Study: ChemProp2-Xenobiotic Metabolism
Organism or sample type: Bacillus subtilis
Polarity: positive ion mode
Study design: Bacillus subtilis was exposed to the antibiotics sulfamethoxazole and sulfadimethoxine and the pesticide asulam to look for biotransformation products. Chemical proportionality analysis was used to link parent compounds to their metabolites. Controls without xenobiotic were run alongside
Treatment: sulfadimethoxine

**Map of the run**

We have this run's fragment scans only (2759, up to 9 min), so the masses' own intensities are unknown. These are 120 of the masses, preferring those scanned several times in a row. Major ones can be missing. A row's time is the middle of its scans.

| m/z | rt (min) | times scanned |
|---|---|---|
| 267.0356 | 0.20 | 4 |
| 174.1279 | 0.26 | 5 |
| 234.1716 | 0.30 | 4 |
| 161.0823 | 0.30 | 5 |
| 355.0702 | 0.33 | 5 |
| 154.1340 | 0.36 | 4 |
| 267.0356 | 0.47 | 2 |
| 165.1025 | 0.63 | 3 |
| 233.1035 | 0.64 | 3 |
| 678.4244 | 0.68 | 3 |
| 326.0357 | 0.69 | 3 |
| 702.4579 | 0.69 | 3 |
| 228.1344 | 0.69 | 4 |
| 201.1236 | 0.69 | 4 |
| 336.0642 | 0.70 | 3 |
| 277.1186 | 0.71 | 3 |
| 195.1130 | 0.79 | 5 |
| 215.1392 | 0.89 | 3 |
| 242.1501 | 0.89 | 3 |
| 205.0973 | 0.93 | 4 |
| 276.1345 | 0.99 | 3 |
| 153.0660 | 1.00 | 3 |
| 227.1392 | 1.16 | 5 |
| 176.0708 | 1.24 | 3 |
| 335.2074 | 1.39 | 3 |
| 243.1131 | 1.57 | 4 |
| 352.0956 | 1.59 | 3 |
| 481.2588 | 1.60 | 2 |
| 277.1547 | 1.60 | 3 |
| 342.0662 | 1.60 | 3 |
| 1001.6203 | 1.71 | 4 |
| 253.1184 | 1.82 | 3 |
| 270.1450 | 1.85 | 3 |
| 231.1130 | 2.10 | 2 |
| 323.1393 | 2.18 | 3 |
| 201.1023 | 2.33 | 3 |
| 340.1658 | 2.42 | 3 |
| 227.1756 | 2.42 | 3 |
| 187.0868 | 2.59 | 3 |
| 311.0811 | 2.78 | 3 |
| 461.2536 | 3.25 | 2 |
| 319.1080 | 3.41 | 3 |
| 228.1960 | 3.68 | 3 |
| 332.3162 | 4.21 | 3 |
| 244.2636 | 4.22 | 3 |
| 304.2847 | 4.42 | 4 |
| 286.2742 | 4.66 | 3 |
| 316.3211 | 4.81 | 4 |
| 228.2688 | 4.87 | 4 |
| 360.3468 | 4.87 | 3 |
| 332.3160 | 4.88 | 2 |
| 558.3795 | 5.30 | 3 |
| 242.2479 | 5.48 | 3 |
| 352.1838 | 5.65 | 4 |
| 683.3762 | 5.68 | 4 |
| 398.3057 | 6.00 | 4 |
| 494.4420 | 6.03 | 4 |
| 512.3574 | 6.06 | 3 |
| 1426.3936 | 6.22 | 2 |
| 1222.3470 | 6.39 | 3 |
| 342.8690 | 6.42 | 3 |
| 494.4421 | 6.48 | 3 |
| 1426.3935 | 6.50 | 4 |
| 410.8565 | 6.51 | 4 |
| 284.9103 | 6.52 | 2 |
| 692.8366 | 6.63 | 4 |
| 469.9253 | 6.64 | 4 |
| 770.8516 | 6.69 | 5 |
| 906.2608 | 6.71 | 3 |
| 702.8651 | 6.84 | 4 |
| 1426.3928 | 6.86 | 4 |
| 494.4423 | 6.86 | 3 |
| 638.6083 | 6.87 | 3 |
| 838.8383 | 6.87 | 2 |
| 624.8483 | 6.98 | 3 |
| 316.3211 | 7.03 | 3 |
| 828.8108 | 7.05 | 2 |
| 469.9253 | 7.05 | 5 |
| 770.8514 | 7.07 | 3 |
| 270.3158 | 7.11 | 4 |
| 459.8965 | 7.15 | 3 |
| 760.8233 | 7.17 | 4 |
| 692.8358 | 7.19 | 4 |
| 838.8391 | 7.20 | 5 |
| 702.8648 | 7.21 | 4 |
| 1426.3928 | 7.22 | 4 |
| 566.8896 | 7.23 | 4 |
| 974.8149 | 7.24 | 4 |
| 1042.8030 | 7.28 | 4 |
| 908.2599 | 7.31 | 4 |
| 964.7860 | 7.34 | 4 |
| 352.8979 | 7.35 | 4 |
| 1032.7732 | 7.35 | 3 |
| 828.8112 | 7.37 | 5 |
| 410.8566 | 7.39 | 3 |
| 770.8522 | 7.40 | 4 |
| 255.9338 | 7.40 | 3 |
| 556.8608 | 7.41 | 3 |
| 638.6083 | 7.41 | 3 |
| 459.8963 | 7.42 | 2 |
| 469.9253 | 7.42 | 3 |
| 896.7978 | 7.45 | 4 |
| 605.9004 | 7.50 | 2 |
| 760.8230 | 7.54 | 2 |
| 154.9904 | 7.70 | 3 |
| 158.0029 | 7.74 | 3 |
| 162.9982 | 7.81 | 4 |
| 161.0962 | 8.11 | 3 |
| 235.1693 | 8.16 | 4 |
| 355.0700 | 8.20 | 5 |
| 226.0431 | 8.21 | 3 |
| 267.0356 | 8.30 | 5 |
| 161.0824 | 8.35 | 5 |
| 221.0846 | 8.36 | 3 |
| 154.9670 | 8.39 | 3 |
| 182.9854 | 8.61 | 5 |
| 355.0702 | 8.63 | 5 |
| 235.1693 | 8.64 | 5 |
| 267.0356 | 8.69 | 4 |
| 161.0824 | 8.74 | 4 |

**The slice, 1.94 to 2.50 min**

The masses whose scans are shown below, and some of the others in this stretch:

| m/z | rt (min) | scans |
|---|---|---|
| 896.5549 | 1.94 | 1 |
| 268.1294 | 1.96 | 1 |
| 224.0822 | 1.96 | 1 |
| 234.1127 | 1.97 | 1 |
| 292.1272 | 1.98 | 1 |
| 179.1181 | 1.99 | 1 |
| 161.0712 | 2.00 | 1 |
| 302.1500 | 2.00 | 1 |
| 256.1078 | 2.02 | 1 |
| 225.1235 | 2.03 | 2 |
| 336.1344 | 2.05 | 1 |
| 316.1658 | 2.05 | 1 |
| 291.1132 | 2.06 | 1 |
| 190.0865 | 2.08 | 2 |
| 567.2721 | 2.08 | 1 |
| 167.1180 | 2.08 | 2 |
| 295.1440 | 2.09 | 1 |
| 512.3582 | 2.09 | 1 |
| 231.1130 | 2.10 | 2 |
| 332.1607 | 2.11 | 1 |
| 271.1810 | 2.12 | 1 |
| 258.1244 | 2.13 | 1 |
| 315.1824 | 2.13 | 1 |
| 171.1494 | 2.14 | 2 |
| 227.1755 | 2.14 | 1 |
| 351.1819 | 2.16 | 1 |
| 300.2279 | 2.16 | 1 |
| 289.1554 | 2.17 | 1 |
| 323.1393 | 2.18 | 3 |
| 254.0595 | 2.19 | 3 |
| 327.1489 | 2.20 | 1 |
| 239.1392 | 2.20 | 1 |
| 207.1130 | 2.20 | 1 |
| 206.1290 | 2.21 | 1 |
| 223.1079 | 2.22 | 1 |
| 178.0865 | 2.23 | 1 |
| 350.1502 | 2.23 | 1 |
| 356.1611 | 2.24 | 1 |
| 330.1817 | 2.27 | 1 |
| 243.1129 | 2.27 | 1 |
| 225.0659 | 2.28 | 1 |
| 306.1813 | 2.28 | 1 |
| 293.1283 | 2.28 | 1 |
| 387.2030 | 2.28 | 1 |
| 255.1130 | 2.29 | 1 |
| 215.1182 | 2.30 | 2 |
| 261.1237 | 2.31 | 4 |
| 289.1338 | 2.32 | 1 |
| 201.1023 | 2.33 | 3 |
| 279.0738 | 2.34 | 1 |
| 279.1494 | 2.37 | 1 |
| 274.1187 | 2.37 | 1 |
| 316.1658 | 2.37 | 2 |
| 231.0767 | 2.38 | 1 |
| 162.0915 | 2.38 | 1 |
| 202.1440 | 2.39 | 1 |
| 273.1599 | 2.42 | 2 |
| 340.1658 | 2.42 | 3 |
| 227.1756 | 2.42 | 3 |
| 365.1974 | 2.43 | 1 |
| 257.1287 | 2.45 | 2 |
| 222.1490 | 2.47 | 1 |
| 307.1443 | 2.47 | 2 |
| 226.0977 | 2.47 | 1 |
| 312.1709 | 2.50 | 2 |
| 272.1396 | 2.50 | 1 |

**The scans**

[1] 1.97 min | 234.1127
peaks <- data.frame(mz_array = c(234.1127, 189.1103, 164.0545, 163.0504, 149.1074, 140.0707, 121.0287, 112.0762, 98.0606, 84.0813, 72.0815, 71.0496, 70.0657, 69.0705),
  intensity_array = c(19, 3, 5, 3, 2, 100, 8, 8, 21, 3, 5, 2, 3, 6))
Ion C13H16NO3+, likely [M+H]+ of C13H15NO3; structure open. Confidence 0.86.
Peaks:
  234.1127: C13H16NO3+ precursor
  140.0707: C7H10NO2+ (loss of C6H6O)
  121.0287: C7H5O2+ (loss of C6H11NO)
  112.0762: C6H10NO+ (loss of C7H6O2)
  98.0606: C5H8NO+ (loss of C8H8O2)
  72.0815: C4H10N+ (loss of C9H6O3)
  69.0705: C5H9+ (loss of C8H7NO3)

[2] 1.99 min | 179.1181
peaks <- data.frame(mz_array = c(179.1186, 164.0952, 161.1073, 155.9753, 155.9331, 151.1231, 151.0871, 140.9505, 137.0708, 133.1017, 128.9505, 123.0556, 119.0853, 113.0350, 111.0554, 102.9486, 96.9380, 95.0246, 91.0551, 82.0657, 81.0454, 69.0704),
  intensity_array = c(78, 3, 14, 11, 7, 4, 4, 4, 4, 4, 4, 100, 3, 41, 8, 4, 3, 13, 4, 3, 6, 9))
Composition C10H15N2O+; not identified further. Confidence 0.93.
Peaks:
  179.1186: C10H15N2O+ precursor
  161.1073: C10H13N2+ (loss of H2O)
  151.1231: C9H15N2+ (loss of CO)
  137.0708: C7H9N2O+ (loss of C3H6)
  123.0556: C6H7N2O+ (loss of C4H8)
  111.0554: C5H7N2O+ (loss of C5H8)
  95.0246: C4H3N2O+ (loss of C6H12)
  81.0454: C4H5N2+ (loss of C6H10O)
  69.0704: C5H9+ (loss of C5H6N2O)

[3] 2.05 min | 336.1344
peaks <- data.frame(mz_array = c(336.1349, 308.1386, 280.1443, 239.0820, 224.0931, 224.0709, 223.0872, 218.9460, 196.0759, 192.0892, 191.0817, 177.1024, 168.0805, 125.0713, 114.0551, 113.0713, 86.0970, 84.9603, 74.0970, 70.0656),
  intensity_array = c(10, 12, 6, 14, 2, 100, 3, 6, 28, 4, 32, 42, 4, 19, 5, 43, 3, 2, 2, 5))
Composition C19H18N3O3+; not identified further. Confidence 0.93.
Peaks:
  336.1349: C19H18N3O3+ precursor
  280.1443: C17H18N3O+ (loss of C2O2)
  239.0820: C14H11N2O2+ (loss of C5H7NO)
  224.0709: C14H10NO2+ (loss of C5H8N2O)
  196.0759: C13H10NO+ (loss of C6H8N2O2)
  191.0817: C10H11N2O2+ (loss of C9H7NO)
  177.1024: C10H13N2O+ (loss of C9H5NO2)
  168.0805: C12H10N+ (loss of C7H8N2O3)
  125.0713: C6H9N2O+
  114.0551: C5H8NO2+
  113.0713: C5H9N2O+
  70.0656: C4H8N+

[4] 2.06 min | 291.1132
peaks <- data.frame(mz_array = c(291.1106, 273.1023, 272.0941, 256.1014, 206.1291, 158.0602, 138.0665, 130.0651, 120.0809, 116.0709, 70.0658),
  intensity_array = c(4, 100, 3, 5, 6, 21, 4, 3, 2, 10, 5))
Ion C18H15N2O2+, likely [M+H]+ of C18H14N2O2; structure open. Confidence 0.96.
Peaks:
  291.1106: C18H15N2O2+ precursor
  273.1023: C18H13N2O+ (loss of H2O)
  158.0602: C10H8NO+ (loss of C8H7NO)
  70.0658: C4H8N+

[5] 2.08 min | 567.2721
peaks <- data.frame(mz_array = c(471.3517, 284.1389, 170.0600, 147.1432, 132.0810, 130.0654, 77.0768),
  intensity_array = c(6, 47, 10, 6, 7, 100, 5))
Composition C32H35N6O4+; not identified further. Confidence 1.00.
Peaks:
  284.1389: C14H16N6O+•
  170.0600: C11H8NO+
  132.0810: C9H10N+
  130.0654: C9H8N+

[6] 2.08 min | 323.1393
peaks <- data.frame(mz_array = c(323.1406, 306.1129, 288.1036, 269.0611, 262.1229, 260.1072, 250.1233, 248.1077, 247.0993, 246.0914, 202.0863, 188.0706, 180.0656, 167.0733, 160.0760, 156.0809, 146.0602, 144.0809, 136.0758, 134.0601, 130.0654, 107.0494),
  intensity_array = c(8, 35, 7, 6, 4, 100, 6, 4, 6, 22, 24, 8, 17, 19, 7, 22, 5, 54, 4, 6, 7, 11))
Ion C19H19N2O3+, likely [M+H]+ of C19H18N2O3; structure open. Confidence 0.87.
Peaks:
  323.1406: C19H19N2O3+ precursor
  306.1129: C19H16NO3+ (loss of NH3)
  260.1072: C18H14NO+ (loss of CH5NO2)
  250.1233: C17H16NO+ (loss of C2H3NO2)
  246.0914: C17H12NO+ (loss of C2H7NO2)
  202.0863: C12H12NO2+ (loss of C7H7NO)
  188.0706: C11H10NO2+ (loss of C8H9NO)
  180.0656: C9H10NO3+ (loss of C10H9N)
  167.0733: C12H9N+•
  160.0760: C10H10NO+ (loss of C9H9NO2)
  156.0809: C11H10N+ (loss of C8H9NO3)
  146.0602: C9H8NO+ (loss of C10H11NO2)
  144.0809: C10H10N+ (loss of C9H9NO3)
  136.0758: C8H10NO+ (loss of C11H9NO2)
  134.0601: C8H8NO+ (loss of C11H11NO2)
  130.0654: C9H8N+ (loss of C10H11NO3)
  107.0494: C7H7O+

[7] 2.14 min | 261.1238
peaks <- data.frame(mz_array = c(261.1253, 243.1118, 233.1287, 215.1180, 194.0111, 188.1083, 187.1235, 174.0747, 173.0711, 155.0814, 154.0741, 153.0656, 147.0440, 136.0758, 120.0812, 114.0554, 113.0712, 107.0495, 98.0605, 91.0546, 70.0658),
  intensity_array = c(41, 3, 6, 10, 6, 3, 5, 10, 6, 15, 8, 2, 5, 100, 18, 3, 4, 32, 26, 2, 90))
Neutral formula C14H16N2O3 ([M+H]+); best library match cyclo(tyrosyl-prolyl), SMILES c1cc(CC2N=C(O)C3CCCN3C2=O)ccc1O.
Peaks:
  261.1253: C14H17N2O3+ precursor
  233.1287: C13H17N2O2+ (loss of CO)
  188.1083: C12H14NO+ (loss of C2H3NO2)
  155.0814: C7H11N2O2+ (loss of C7H6O)
  147.0440: C9H7O2+ (loss of C5H10N2O)
  136.0758: C8H10NO+ tyrosine immonium
  113.0712: C5H9N2O+ (loss of C9H8O2)
  107.0495: C7H7O+ hydroxybenzyl
  98.0605: C5H8NO+ (loss of C9H9NO2)
  70.0658: C4H8N+ pyrrolinium (proline/pyrrolidine immonium)

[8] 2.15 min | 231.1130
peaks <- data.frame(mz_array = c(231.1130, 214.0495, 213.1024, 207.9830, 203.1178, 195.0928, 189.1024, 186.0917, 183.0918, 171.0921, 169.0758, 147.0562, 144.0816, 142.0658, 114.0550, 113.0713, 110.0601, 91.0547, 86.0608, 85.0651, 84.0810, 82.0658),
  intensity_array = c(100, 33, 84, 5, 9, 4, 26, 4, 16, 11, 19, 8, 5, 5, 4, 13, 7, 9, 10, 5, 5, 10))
Composition C13H15N2O2+; not identified further. Confidence 0.99.
Peaks:
  231.1130: C13H15N2O2+ precursor
  213.1024: C13H13N2O+ (loss of H2O)
  203.1178: C12H15N2O+ (loss of CO)
  195.0928: C13H11N2+ (loss of 2 H2O)
  189.1024: C11H13N2O+ (loss of C2H2O)
  186.0917: C12H12NO+ (loss of CH3NO)
  183.0918: C12H11N2+ (loss of CH4O2)
  171.0921: C11H11N2+ (loss of C2H4O2)
  169.0758: C11H9N2+ (loss of C2H6O2)
  147.0562: C8H7N2O+ (loss of C5H8O)
  144.0816: C10H10N+ (loss of C3H5NO2)
  142.0658: C10H8N+ (loss of C3H7NO2)
  114.0550: C5H8NO2+ (loss of C8H7N)
  113.0713: C5H9N2O+ (loss of C8H6O)
  110.0601: C6H8NO+ (loss of C7H7NO)
  91.0547: C7H7+ (loss of C6H8N2O2)
  86.0608: C4H8NO+ (loss of C9H7NO)
  85.0651: C5H9O+ (loss of C8H6N2O)
  84.0810: C5H10N+ (loss of C8H5NO2)
  82.0658: C5H8N+ (loss of C8H7NO2)

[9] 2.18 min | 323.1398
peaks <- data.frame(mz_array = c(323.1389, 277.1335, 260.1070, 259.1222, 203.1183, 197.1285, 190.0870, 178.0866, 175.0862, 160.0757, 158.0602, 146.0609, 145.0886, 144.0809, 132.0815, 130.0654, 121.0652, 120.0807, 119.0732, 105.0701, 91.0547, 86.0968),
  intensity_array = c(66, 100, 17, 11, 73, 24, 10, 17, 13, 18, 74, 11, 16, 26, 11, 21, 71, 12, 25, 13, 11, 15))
Composition C19H19N2O3+; not identified further. Confidence 0.99.
Peaks:
  323.1389: C19H19N2O3+ precursor
  277.1335: C18H17N2O+ (loss of CH2O2)
  260.1070: C18H14NO+ (loss of CH5NO2)
  203.1183: C12H15N2O+ (loss of C7H4O2)
  190.0870: C11H12NO2+ (loss of C8H7NO)
  178.0866: C10H12NO2+ (loss of C9H7NO)
  175.0862: C10H11N2O+ (loss of C9H8O2)
  160.0757: C10H10NO+ (loss of C9H9NO2)
  158.0602: C10H8NO+ (loss of C9H11NO2)
  146.0609: C9H8NO+ (loss of C10H11NO2)
  145.0886: C10H11N+•
  144.0809: C10H10N+ (loss of C9H9NO3)
  132.0815: C9H10N+ (loss of C10H9NO3)
  130.0654: C9H8N+ (loss of C10H11NO3)
  121.0652: C8H9O+
  120.0807: C8H10N+
  119.0732: C8H9N+•
  105.0701: C8H9+
  91.0547: C7H7+
  86.0968: C5H12N+

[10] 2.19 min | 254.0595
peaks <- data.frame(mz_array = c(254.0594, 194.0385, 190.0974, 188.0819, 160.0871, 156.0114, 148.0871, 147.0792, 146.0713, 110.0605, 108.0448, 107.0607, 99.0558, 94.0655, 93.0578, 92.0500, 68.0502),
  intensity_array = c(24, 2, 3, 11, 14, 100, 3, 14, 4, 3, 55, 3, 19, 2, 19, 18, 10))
Ion C10H12N3O3S+, likely [M+H]+ of C10H11N3O3S; structure open. Confidence 1.00. Likely class: Benzene and substituted derivatives.
Peaks:
  254.0594: C10H12N3O3S+ precursor
  188.0819: C10H10N3O+ (loss of H2O2S)
  160.0871: C9H10N3+ (loss of CH2O3S)
  156.0114: C6H6NO2S+ (loss of C4H6N2O)
  147.0792: C8H9N3+•
  108.0448: C6H6NO+ (loss of C4H6N2O2S)
  99.0558: C4H7N2O+ (loss of C6H5NO2S)
  93.0578: C6H7N+•
  92.0500: C6H6N+ (loss of C4H6N2O3S)
  68.0502: C4H6N+ (loss of C6H6N2O3S)

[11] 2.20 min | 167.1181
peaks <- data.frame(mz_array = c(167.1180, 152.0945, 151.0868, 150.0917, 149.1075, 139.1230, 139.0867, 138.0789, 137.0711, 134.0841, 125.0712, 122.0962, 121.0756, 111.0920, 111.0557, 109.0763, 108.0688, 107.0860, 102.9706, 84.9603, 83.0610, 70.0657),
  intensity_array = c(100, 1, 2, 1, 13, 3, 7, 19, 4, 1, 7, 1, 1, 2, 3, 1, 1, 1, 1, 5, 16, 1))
Ion C9H15N2O+, likely [M+H]+ of C9H14N2O; structure open. Confidence 0.95.
Structure candidates for C9H14N2O [M+H]+, most likely first:
  CCC(C)c1nccnc1OC: 25%
  CCC(C)c1cnc(C)c(O)n1 (in silico): 3%
  CCC(C)c1ncc(C)[nH]c1=O (in silico): 3%
  other: 69%
Peaks:
  167.1180: C9H15N2O+ precursor
  151.0868: C8H11N2O+ (loss of CH4)
  150.0917: C9H12NO+ (loss of NH3)
  149.1075: C9H13N2+ (loss of H2O)
  139.1230: C8H15N2+ (loss of CO)
  139.0867: C7H11N2O+ (loss of C2H4)
  138.0789: C7H10N2O+•
  137.0711: C7H9N2O+ (loss of C2H6)
  125.0712: C6H9N2O+ (loss of C3H6)
  122.0962: C8H12N+ (loss of CH3NO)
  121.0756: C7H9N2+ (loss of C2H6O)
  111.0920: C6H11N2+ (loss of C3H4O)
  111.0557: C5H7N2O+ (loss of C4H8)
  109.0763: C6H9N2+ (loss of C3H6O)
  107.0860: C8H11+ (loss of CH4N2O)
  83.0610: C4H7N2+ (loss of C5H8O)
  70.0657: C4H8N+ (loss of C5H7NO)

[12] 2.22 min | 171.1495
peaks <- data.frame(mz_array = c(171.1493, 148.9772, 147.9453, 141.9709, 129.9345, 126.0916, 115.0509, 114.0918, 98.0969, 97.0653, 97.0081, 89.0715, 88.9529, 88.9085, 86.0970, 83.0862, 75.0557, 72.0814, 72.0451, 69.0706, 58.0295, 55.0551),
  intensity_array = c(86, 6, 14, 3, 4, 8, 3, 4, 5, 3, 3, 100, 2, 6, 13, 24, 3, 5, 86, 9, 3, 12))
Ion C9H19N2O+, likely [M+H]+ of C9H18N2O; structure open. Confidence 0.95.
Structure candidates for C9H18N2O [M+H]+, most likely first:
  3-Cyclohexyl-1,1-dimethylurea, CN(C)C(=O)NC1CCCCC1: 35%
  other: 65%
Peaks:
  171.1493: C9H19N2O+ precursor
  126.0916: C7H12NO+ (loss of C2H7N)
  98.0969: C6H12N+ (loss of C3H7NO)
  89.0715: C3H9N2O+ (loss of C6H10)
  86.0970: C5H12N+ (loss of C4H7NO)
  83.0862: C6H11+ (loss of C3H8N2O)
  72.0814: C4H10N+ (loss of C5H9NO)
  72.0451: C3H6NO+ (loss of C6H13N)
  69.0706: C5H9+ (loss of C4H10N2O)
  55.0551: C4H7+ (loss of C5H12N2O)

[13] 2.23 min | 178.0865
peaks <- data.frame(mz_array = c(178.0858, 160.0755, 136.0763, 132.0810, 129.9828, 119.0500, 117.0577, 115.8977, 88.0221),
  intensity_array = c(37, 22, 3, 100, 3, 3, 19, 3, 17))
Ion C10H12NO2+, likely [M+H]+ of C10H11NO2; structure open. Confidence 0.82.
Peaks:
  178.0858: C10H12NO2+ precursor
  160.0755: C10H10NO+ (loss of H2O)
  132.0810: C9H10N+ (loss of CH2O2)
  117.0577: C8H7N+•

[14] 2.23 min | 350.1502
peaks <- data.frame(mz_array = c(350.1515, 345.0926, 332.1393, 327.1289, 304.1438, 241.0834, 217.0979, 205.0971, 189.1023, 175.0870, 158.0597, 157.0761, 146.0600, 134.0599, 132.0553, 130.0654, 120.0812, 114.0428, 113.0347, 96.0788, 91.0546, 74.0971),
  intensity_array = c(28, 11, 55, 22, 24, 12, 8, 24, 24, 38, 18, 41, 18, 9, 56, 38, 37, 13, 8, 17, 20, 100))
Tentatively O=C1NC(Cc2ccccc2)C(=O)N2C1CC1(O)c3ccccc3NC21 or a related isomer (C20H19N3O3, [M+H]+). Confidence 0.64.
Peaks:
  350.1515: C20H20N3O3+ precursor
  332.1393: C20H18N3O2+ (loss of H2O)
  217.0979: C12H13N2O2+ (loss of C8H7NO)
  205.0971: C11H13N2O2+ (loss of C9H7NO)
  189.1023: C11H13N2O+ (loss of C9H7NO2)
  175.0870: C10H11N2O+ (loss of C10H9NO2)
  158.0597: C10H8NO+ (loss of C10H12N2O2)
  157.0761: C10H9N2+ (loss of C10H11NO3)
  146.0600: C9H8NO+
  132.0553: C7H6N3+
  130.0654: C9H8N+
  120.0812: C8H10N+
  113.0347: C4H5N2O2+
  91.0546: C7H7+
  74.0971: C4H12N+

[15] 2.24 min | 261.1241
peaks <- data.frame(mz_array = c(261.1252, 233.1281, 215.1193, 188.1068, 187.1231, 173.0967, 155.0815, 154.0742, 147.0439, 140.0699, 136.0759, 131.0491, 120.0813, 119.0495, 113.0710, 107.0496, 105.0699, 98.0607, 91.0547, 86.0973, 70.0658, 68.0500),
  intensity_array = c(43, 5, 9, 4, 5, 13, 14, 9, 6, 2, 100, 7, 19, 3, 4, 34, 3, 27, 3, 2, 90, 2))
Neutral formula C14H16N2O3 ([M+H]+); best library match cyclo(tyrosyl-prolyl), SMILES O=C1C(Cc2ccc(O)cc2)N=C(O)C2CCCN12.
Peaks:
  261.1252: C14H17N2O3+ precursor
  233.1281: C13H17N2O2+ (loss of CO)
  188.1068: C12H14NO+ (loss of C2H3NO2)
  155.0815: C7H11N2O2+ (loss of C7H6O)
  147.0439: C9H7O2+ (loss of C5H10N2O)
  136.0759: C8H10NO+ tyrosine immonium
  119.0495: C8H7O+ (loss of C6H10N2O2)
  113.0710: C5H9N2O+ (loss of C9H8O2)
  107.0496: C7H7O+ hydroxybenzyl
  98.0607: C5H8NO+ (loss of C9H9NO2)
  70.0658: C4H8N+ pyrrolinium (proline/pyrrolidine immonium)

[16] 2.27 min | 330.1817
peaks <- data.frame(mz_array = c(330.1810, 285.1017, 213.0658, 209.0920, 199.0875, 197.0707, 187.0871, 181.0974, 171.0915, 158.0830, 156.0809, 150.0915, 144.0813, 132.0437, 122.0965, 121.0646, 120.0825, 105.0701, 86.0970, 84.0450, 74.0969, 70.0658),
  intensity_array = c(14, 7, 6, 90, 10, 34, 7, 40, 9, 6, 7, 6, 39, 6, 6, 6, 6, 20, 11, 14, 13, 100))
Tentative composition C18H24N3O3+. Another ion of the same compound would help confirm this. Confidence 0.51.
Peaks:
  330.1810: C18H24N3O3+ precursor
  213.0658: C12H9N2O2+ (loss of C6H15NO)
  209.0920: C10H13N2O3+ (loss of C8H11N)
  199.0875: C12H11N2O+ (loss of C6H13NO2)
  197.0707: C12H9N2O+ (loss of C6H15NO2)
  187.0871: C11H11N2O+ (loss of C7H13NO2)
  181.0974: C9H13N2O2+ (loss of C9H11NO)
  171.0915: C11H11N2+ (loss of C7H13NO3)
  156.0809: C11H10N+ (loss of C7H14N2O3)
  150.0915: C9H12NO+ (loss of C9H12N2O2)
  144.0813: C10H10N+ (loss of C8H14N2O3)
  132.0437: C8H6NO+ (loss of C10H18N2O2)
  122.0965: C8H12N+
  121.0646: C8H9O+
  105.0701: C8H9+
  86.0970: C5H12N+
  84.0450: C4H6NO+
  74.0969: C4H12N+
  70.0658: C4H8N+

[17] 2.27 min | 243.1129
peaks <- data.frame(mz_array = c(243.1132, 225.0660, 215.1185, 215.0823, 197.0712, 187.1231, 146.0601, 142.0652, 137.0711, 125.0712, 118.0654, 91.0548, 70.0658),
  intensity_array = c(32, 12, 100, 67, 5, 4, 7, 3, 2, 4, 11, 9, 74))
Ion C14H15N2O2+, likely [M+H]+ of C14H14N2O2; structure open. Confidence 0.85.
Structure candidates, most likely first:
  O=C1NC(=Cc2ccccc2)C(=O)N2CCCC12 as [M+H]+: 47%
  O=C1NC(C(O)c2ccccc2)C(=O)N2CCCC12 as [M+H-H2O]+: 4%
  other: 49%
Peaks:
  243.1132: C14H15N2O2+ precursor
  215.1185: C13H15N2O+ (loss of CO)
  215.0823: C12H11N2O2+ (loss of C2H4)
  197.0712: C12H9N2O+ (loss of C2H6O)
  146.0601: C9H8NO+ (loss of C5H7NO)
  125.0712: C6H9N2O+ (loss of C8H6O)
  118.0654: C8H8N+ (loss of C6H7NO2)
  91.0548: C7H7+ (loss of C7H8N2O2)
  70.0658: C4H8N+ (loss of C10H7NO2)

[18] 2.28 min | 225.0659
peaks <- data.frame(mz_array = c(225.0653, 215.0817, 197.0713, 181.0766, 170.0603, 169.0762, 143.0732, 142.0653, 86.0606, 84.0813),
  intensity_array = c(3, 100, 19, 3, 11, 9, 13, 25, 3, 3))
Mass differences fit CO to 197.0713. Small ions: 142.0653 C10H8N+.

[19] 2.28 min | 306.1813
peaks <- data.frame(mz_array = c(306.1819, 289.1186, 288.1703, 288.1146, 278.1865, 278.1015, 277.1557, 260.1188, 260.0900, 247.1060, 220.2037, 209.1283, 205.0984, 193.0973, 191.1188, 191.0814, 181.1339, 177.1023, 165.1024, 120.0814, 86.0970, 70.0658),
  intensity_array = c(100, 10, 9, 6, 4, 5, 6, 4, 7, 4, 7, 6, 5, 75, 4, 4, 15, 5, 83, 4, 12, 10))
Tentative composition C16H24N3O3+. Confidence 0.77.
Peaks:
  306.1819: C16H24N3O3+ precursor
  288.1703: C16H22N3O2+ (loss of H2O)
  278.1865: C15H24N3O2+ (loss of CO)
  277.1557: C15H21N2O3+ (loss of CH3N)
  209.1283: C11H17N2O2+ (loss of C5H7NO)
  205.0984: C11H13N2O2+ (loss of C5H11NO)
  193.0973: C10H13N2O2+ (loss of C6H11NO)
  191.1188: C11H15N2O+ (loss of C5H9NO2)
  191.0814: C10H11N2O2+ (loss of C6H13NO)
  181.1339: C10H17N2O+ (loss of C6H7NO2)
  177.1023: C10H13N2O+ (loss of C6H11NO2)
  165.1024: C9H13N2O+ (loss of C7H11NO2)
  120.0814: C8H10N+ (loss of C8H14N2O3)
  86.0970: C5H12N+
  70.0658: C4H8N+

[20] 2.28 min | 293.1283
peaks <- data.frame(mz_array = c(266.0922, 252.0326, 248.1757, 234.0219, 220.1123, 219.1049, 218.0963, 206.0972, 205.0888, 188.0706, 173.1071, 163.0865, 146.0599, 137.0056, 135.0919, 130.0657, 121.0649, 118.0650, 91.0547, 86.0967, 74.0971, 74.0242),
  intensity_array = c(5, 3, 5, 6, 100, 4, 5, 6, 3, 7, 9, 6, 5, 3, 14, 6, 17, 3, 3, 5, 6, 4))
Likely O=C(O)C1Cc2c([nH]c3ccccc23)C(c2ccccc2)N1 (C18H16N2O2, [M+H]+). Confidence 0.75.
Structure candidates for C18H16N2O2 [M+H]+, most likely first:
  O=C(O)C1Cc2c([nH]c3ccccc23)C(c2ccccc2)N1: 75%
  other: 25%
Peaks:
  220.1123: C16H14N+ (loss of C2H3NO2)
  218.0963: C16H12N+ (loss of C2H5NO2)
  206.0972: C15H12N+ (loss of C3H5NO2)
  188.0706: C11H10NO2+ (loss of C7H7N)
  173.1071: C11H13N2+ (loss of C7H4O2)
  163.0865: C9H11N2O+ (loss of C9H6O)
  146.0599: C9H8NO+ (loss of C9H9NO)
  135.0919: C8H11N2+ (loss of C10H6O2)
  130.0657: C9H8N+ indolylmethyl (quinolinium)
  121.0649: C8H9O+ (loss of C10H8N2O)
  74.0242: C2H4NO2+

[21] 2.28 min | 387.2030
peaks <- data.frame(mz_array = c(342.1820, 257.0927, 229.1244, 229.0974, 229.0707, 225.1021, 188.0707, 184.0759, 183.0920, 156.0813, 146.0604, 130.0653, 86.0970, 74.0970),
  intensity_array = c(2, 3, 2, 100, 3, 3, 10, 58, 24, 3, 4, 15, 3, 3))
Ion C20H27N4O4+; neutral C20H26N4O4, RDBE 10; structure open.
Peaks:
  229.0974: C13H13N2O2+ (loss of C7H14N2O2)
  188.0707: C11H10NO2+ (loss of C9H17N3O2)
  184.0759: C12H10NO+
  183.0920: C12H11N2+
  130.0653: C9H8N+

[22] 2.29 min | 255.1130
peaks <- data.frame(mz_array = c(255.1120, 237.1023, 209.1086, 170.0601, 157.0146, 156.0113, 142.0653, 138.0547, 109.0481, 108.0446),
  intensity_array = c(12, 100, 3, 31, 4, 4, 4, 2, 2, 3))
Ion C15H15N2O2+, likely [M+H]+ of C15H14N2O2; structure open. Confidence 0.86.
Peaks:
  255.1120: C15H15N2O2+ precursor
  237.1023: C15H13N2O+ (loss of H2O)
  170.0601: C11H8NO+ (loss of C4H7NO)
  142.0653: C10H8N+ (loss of C5H7NO2)

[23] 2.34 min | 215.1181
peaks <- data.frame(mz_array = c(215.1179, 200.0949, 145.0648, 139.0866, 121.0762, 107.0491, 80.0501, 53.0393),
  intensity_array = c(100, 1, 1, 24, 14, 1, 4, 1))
Ion C13H15N2O+, likely [M+H]+ of C13H14N2O; structure open. Confidence 0.99.
Structure candidates for C13H14N2O [M+H]+, most likely first:
  4-[(5,6-dimethylpyrazin-2-yl)methyl]phenol, Cc1ncc(Cc2ccc(O)cc2)nc1C: 15%
  Cc1cnc(C)c(Cc2ccc(O)cc2)n1 (in silico): 4%
  other: 81%
Peaks:
  215.1179: C13H15N2O+ precursor
  139.0866: C7H11N2O+ (loss of C6H4)
  121.0762: C7H9N2+ (loss of C6H6O)
  80.0501: C5H6N+ (loss of C8H9NO)

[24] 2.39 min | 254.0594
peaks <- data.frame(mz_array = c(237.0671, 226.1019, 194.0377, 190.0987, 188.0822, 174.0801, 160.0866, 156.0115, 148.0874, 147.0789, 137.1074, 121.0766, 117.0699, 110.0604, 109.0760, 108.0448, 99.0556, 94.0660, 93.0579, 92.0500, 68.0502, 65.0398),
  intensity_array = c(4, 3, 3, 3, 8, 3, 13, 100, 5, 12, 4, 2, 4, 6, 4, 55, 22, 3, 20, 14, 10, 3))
Ion C10H12N3O3S+, likely [M+H]+ of C10H11N3O3S; structure open. Confidence 0.99.
Peaks:
  188.0822: C10H10N3O+ (loss of H2O2S)
  160.0866: C9H10N3+ (loss of CH2O3S)
  156.0115: C6H6NO2S+ (loss of C4H6N2O)
  148.0874: C8H10N3+ (loss of C2H2O3S)
  147.0789: C8H9N3+•
  117.0699: C9H9+ (loss of CH3N3O3S)
  110.0604: C6H8NO+ (loss of C4H4N2O2S)
  108.0448: C6H6NO+ (loss of C4H6N2O2S)
  99.0556: C4H7N2O+ (loss of C6H5NO2S)
  93.0579: C6H7N+•
  92.0500: C6H6N+ (loss of C4H6N2O3S)
  68.0502: C4H6N+ (loss of C6H6N2O3S)

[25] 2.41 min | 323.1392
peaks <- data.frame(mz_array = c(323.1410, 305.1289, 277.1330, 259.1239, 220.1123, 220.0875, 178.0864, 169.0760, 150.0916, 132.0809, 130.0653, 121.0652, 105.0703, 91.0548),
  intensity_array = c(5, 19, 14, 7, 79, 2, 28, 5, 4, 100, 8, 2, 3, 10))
Ion C19H19N2O3+, likely [M+H]+ of C19H18N2O3; structure open. Confidence 0.91.
Structure candidates for C19H18N2O3 [M+H]+, most likely first:
  O=C(CNC(Cc1ccccc1)C(=O)O)c1c[nH]c2ccccc12 (in silico): 19%
  other: 81%
Peaks:
  323.1410: C19H19N2O3+ precursor
  305.1289: C19H17N2O2+ (loss of H2O)
  259.1239: C18H15N2+ (loss of CH2O2 + H2O)
  220.1123: C16H14N+ (loss of C3H5NO3)
  178.0864: C10H12NO2+ (loss of C9H7NO)
  169.0760: C11H9N2+ (loss of C8H10O3)
  132.0809: C9H10N+ (loss of C10H9NO3)
  130.0653: C9H8N+ (loss of C10H11NO3)
  91.0548: C7H7+

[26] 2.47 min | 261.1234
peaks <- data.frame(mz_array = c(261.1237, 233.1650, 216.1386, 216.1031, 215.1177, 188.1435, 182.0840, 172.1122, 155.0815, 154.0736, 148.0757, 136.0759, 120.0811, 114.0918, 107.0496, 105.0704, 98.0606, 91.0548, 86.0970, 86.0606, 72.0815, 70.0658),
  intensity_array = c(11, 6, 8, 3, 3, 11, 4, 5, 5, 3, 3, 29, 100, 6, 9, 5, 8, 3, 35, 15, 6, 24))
Likely cyclo(tyrosyl-prolyl), O=C1NC(Cc2ccc(O)cc2)C(=O)N2CCCC12 or a close isomer (C14H16N2O3, [M+H]+). Confidence 0.87.
Peaks:
  261.1237: C14H17N2O3+ precursor
  172.1122: C12H14N+ (loss of C2H3NO3)
  155.0815: C7H11N2O2+ (loss of C7H6O)
  136.0759: C8H10NO+ (loss of C6H7NO2)
  120.0811: C8H10N+ (loss of C6H7NO3)
  114.0918: C6H12NO+ (loss of C8H5NO2)
  107.0496: C7H7O+ (loss of C7H10N2O2)
  105.0704: C8H9+ (loss of C6H8N2O3)
  98.0606: C5H8NO+ (loss of C9H9NO2)
  86.0970: C5H12N+ (loss of C9H5NO3)
  86.0606: C4H8NO+ (loss of C10H9NO2)
  72.0815: C4H10N+ (loss of C10H7NO3)
  70.0658: C4H8N+ (loss of C10H9NO3)

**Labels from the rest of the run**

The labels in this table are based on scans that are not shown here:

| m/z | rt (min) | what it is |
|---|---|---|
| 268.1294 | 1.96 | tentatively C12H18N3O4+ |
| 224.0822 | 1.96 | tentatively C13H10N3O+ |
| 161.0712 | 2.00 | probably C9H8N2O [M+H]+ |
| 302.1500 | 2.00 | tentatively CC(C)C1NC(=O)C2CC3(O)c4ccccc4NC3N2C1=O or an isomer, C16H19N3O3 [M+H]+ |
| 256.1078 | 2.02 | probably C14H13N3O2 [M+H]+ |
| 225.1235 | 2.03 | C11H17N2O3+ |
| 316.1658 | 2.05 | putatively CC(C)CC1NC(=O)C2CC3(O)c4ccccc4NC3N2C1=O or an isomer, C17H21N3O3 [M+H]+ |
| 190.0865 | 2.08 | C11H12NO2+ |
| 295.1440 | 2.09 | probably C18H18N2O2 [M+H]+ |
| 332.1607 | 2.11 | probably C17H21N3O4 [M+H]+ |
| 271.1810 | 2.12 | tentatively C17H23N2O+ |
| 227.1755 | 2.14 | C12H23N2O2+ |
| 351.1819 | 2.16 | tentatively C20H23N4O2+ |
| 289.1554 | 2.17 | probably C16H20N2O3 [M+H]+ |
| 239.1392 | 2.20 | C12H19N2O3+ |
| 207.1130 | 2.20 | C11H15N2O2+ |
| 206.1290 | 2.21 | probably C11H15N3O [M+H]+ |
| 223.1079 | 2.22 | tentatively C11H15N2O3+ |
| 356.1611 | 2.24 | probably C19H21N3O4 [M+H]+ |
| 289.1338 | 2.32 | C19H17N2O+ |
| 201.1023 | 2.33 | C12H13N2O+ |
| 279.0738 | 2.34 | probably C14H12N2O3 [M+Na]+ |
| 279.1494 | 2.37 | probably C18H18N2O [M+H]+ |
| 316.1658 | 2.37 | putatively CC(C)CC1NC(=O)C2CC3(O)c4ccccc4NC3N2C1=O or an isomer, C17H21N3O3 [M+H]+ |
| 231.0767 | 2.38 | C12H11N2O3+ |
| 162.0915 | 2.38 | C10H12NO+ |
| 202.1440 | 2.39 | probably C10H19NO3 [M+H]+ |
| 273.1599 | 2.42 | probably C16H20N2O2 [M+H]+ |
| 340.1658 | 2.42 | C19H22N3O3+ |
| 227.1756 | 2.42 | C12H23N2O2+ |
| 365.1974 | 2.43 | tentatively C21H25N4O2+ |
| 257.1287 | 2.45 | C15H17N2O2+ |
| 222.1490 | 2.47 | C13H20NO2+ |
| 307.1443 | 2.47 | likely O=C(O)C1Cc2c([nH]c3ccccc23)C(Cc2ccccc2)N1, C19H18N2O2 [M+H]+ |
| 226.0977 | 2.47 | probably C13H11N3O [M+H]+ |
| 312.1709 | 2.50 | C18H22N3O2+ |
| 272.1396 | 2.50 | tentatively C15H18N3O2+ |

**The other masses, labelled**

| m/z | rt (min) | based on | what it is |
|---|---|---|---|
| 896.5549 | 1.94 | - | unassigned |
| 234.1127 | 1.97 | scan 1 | probably C13H15NO3 [M+H]+ |
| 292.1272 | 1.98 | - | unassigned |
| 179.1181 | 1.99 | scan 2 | C10H15N2O+ |
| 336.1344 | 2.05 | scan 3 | C19H18N3O3+ |
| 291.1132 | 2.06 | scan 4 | probably C18H14N2O2 [M+H]+ |
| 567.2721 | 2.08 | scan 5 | C32H35N6O4+ |
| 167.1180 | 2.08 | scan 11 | probably C9H14N2O [M+H]+ |
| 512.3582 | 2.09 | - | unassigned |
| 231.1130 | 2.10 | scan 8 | C13H15N2O2+ |
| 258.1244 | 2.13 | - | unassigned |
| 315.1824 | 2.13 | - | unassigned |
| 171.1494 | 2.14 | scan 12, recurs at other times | probably C9H18N2O [M+H]+ (perhaps background, or a peak's tail) |
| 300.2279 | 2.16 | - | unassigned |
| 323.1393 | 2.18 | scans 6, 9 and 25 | probably C19H18N2O3 [M+H]+ |
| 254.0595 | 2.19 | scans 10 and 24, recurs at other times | probably C10H11N3O3S [M+H]+ (perhaps background, or a peak's tail) |
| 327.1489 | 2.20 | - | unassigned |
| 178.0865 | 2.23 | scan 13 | probably C10H11NO2 [M+H]+ |
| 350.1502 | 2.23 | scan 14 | tentatively O=C1NC(Cc2ccccc2)C(=O)N2C1CC1(O)c3ccccc3NC21 or an isomer, C20H19N3O3 [M+H]+ |
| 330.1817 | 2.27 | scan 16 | tentatively C18H24N3O3+ |
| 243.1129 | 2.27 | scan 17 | probably C14H14N2O2 [M+H]+ |
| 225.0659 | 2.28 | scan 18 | unassigned |
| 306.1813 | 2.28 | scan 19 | tentatively C16H24N3O3+ |
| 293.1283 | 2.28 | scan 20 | likely O=C(O)C1Cc2c([nH]c3ccccc23)C(c2ccccc2)N1, C18H16N2O2 [M+H]+ |
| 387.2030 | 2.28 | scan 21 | C20H27N4O4+ |
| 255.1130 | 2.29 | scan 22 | probably C15H14N2O2 [M+H]+ |
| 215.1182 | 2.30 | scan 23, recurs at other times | probably C13H14N2O [M+H]+ (perhaps background, or a peak's tail) |
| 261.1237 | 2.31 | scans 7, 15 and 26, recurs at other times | putatively cyclo(tyrosyl-prolyl), C14H16N2O3 [M+H]+ (perhaps background, or a peak's tail) |
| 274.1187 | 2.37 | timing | probably [M+NH4]+ of the molecule that gives 279.0738 (C14H12N2O3) |

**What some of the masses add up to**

- At 2.34 min, 2 masses probably come from one molecule, C14H12N2O3: 279.0738 [M+Na]+ and 274.1187 [M+NH4]+.